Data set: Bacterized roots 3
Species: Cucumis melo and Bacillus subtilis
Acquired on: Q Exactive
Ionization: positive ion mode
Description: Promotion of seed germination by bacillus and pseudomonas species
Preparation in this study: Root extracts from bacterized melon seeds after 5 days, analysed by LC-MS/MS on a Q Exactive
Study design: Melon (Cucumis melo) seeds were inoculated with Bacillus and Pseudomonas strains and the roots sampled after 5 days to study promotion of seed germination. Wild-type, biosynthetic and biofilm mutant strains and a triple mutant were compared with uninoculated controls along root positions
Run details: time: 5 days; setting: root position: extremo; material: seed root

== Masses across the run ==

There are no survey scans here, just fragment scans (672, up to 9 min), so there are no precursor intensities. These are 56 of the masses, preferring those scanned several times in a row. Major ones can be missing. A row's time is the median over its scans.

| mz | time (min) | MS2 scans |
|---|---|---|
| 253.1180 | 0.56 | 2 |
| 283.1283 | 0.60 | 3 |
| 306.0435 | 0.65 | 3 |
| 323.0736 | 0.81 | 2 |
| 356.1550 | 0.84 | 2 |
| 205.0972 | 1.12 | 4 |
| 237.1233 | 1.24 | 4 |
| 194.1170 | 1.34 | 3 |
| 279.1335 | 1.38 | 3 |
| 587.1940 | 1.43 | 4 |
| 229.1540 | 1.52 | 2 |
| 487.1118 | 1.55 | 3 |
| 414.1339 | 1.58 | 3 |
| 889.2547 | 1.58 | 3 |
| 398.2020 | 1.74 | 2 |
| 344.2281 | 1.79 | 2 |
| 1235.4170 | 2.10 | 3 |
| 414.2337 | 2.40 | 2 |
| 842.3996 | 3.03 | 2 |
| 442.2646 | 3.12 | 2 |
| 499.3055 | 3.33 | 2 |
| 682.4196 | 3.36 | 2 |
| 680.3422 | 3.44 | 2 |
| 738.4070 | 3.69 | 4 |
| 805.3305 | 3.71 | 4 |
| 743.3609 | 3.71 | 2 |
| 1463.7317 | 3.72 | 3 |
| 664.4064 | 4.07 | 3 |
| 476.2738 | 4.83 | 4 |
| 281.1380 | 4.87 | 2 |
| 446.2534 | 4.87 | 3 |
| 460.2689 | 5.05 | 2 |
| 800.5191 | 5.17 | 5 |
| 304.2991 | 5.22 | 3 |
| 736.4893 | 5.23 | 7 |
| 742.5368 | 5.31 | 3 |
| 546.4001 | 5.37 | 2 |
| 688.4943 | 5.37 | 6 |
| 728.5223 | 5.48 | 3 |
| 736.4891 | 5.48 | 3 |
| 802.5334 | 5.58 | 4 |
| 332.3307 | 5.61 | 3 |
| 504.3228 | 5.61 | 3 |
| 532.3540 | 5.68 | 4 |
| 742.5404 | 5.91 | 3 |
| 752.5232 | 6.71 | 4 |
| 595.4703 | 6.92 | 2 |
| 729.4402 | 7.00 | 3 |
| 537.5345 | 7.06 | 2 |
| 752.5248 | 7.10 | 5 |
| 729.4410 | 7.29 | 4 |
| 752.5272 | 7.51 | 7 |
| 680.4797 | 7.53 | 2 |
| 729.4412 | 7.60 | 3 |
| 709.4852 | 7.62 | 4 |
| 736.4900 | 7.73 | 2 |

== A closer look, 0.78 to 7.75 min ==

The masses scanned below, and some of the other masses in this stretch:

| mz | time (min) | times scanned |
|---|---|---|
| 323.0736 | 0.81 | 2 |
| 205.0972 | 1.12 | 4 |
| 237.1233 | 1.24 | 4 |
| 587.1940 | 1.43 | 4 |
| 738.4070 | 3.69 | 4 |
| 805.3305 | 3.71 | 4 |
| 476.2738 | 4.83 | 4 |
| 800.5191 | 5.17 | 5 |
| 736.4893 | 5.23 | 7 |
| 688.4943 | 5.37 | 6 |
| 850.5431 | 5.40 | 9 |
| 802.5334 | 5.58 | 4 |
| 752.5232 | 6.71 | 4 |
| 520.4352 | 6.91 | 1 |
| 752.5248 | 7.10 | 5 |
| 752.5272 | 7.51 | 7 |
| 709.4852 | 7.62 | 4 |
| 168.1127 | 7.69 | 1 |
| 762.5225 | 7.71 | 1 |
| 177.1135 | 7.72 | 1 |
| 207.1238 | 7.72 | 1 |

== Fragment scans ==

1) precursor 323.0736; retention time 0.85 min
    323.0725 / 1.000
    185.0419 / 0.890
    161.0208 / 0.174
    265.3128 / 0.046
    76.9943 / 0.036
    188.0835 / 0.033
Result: Ion C13H16NaO8+, likely [M+Na]+ of C13H16O8; structure open. Estimated probability 0.99.
Annotated peaks:
323.0725 = C13H16NaO8+ precursor
185.0419 = C6H10NaO5+
161.0208 = C7H6NaO3+
Chance of each structure for C13H16O8 [M+Na]+:
1-(4-Hydroxybenzoyl)glucose, O=C(OC1OC(CO)C(O)C(O)C1O)c1ccc(O)cc1 0.11
Benzoic acid + 1O, O-Hex, O=C(O)c1ccccc1OC1OC(CO)C(O)C(O)C1O 0.04
glucosyl salicylate, O=C(OC1OC(CO)C(O)C(O)C1O)c1ccccc1O 0.04
none of these 0.81

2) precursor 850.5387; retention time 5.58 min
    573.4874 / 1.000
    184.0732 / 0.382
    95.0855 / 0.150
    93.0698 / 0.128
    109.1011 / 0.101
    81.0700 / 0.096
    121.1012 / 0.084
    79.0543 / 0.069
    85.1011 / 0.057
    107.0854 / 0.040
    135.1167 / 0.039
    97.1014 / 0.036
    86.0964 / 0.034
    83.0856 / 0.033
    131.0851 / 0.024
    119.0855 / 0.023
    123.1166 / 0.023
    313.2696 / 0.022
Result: The ion is C43H81NO13P+. Estimated probability 0.99.
Annotated peaks:
573.4874 = C37H65O4+
184.0732 = C5H15NO4P+
121.1012 = C9H13+
109.1011 = C8H13+
107.0854 = C8H11+
95.0855 = C7H11+
93.0698 = C7H9+
85.1011 = C6H13+
81.0700 = C6H9+
79.0543 = C6H7+

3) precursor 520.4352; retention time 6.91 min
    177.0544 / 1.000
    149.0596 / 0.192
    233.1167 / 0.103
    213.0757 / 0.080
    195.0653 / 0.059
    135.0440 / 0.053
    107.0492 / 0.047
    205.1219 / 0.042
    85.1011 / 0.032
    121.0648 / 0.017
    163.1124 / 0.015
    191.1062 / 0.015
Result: Ion C32H58NO4+, likely [M+NH4]+ of C32H54O4; structure open. Estimated probability 0.93.
Annotated peaks:
233.1167 = C14H17O3+
205.1219 = C13H17O2+
195.0653 = C10H11O4+
177.0544 = C10H9O3+
149.0596 = C9H9O2+
135.0440 = C8H7O2+
107.0492 = C7H7O+

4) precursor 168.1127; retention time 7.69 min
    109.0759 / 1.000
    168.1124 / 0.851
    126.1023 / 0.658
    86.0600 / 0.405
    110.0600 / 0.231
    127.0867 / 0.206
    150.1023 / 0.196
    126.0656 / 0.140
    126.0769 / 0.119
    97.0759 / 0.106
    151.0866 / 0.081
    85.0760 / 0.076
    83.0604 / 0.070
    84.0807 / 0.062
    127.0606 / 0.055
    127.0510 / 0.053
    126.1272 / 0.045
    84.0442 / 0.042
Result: Ion C8H14N3O+, likely [M+H]+ of C8H13N3O; structure open. Estimated probability 0.73.
Annotated peaks:
168.1124 = C8H14N3O+ precursor
151.0866 = C8H11N2O+
150.1023 = C8H12N3+
127.0867 = C6H11N2O+
126.1023 = C6H12N3+
126.0656 = C5H8N3O+
110.0600 = C6H8NO+
109.0759 = C6H9N2+
97.0759 = C5H9N2+
86.0600 = C4H8NO+
85.0760 = C4H9N2+
84.0807 = C5H10N+
84.0442 = C4H6NO+
83.0604 = C4H7N2+

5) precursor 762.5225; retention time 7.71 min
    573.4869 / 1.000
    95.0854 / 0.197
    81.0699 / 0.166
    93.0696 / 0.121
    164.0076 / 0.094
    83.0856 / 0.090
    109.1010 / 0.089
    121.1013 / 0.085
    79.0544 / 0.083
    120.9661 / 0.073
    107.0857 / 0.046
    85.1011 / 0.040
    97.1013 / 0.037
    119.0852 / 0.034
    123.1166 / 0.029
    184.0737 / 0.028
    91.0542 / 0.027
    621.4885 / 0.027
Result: Ion C40H77NO10P+, likely [M+NH4]+ of C40H73O10P; structure open. Estimated probability 0.95. Class: Glycerophospholipids.
Annotated peaks:
573.4869 = C37H65O4+
121.1013 = C9H13+
109.1010 = C8H13+
107.0857 = C8H11+
95.0854 = C7H11+
93.0696 = C7H9+
83.0856 = C6H11+
81.0699 = C6H9+
79.0544 = C6H7+

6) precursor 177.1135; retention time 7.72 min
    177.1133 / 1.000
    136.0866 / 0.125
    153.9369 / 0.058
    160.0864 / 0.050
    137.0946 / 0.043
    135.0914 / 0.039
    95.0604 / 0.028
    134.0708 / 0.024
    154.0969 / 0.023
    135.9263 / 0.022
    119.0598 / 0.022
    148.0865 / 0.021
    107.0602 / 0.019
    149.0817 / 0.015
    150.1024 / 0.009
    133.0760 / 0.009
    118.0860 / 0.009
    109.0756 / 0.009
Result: The ion is C9H13N4+. Estimated probability 0.99.
Annotated peaks:
177.1133 = C9H13N4+ precursor
160.0864 = C9H10N3+
150.1024 = C8H12N3+
149.0817 = C7H9N4+
148.0865 = C8H10N3+
137.0946 = C7H11N3+•
136.0866 = C7H10N3+
135.0914 = C8H11N2+
134.0708 = C7H8N3+
133.0760 = C8H9N2+
119.0598 = C7H7N2+
109.0756 = C6H9N2+
107.0602 = C6H7N2+
95.0604 = C5H7N2+

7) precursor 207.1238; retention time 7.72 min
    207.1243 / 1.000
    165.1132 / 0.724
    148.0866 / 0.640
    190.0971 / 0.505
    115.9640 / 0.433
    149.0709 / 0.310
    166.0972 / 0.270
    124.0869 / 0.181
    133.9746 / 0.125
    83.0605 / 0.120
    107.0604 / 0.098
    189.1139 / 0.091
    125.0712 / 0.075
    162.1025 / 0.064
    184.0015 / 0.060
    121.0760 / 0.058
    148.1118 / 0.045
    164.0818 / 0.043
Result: The ion is C10H15N4O+. Estimated probability 1.00.
Annotated peaks:
207.1243 = C10H15N4O+ precursor
190.0971 = C10H12N3O+
189.1139 = C10H13N4+
166.0972 = C8H12N3O+
165.1132 = C8H13N4+
164.0818 = C8H10N3O+
162.1025 = C9H12N3+
149.0709 = C8H9N2O+
148.0866 = C8H10N3+
125.0712 = C6H9N2O+
124.0869 = C6H10N3+
121.0760 = C7H9N2+
107.0604 = C6H7N2+
83.0605 = C4H7N2+

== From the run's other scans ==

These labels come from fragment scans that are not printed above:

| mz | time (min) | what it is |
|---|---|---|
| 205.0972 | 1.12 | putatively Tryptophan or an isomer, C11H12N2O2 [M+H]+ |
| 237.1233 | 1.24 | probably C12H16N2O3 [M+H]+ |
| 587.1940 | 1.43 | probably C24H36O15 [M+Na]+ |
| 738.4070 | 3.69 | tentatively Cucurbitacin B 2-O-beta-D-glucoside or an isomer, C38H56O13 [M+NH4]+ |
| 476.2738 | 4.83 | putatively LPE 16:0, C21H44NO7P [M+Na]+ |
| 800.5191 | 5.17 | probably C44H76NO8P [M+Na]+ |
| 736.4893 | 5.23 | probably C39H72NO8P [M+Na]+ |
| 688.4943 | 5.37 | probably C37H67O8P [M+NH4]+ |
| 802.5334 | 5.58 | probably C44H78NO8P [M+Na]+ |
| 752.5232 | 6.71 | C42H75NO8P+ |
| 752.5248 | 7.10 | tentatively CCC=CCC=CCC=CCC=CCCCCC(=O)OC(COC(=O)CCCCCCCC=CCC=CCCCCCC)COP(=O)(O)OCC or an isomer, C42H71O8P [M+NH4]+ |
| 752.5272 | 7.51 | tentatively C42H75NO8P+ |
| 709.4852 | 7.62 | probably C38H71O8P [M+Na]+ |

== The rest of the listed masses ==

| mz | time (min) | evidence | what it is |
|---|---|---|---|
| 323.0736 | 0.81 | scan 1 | probably C13H16O8 [M+Na]+ |
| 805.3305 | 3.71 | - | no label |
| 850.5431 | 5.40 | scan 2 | C43H81NO13P+ |
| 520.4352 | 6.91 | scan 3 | probably C32H54O4 [M+NH4]+ |
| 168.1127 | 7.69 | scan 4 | probably C8H13N3O [M+H]+ |
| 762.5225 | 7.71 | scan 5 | probably C40H73O10P [M+NH4]+ |
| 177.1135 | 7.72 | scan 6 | C9H13N4+ |
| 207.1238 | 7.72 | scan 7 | C10H15N4O+ |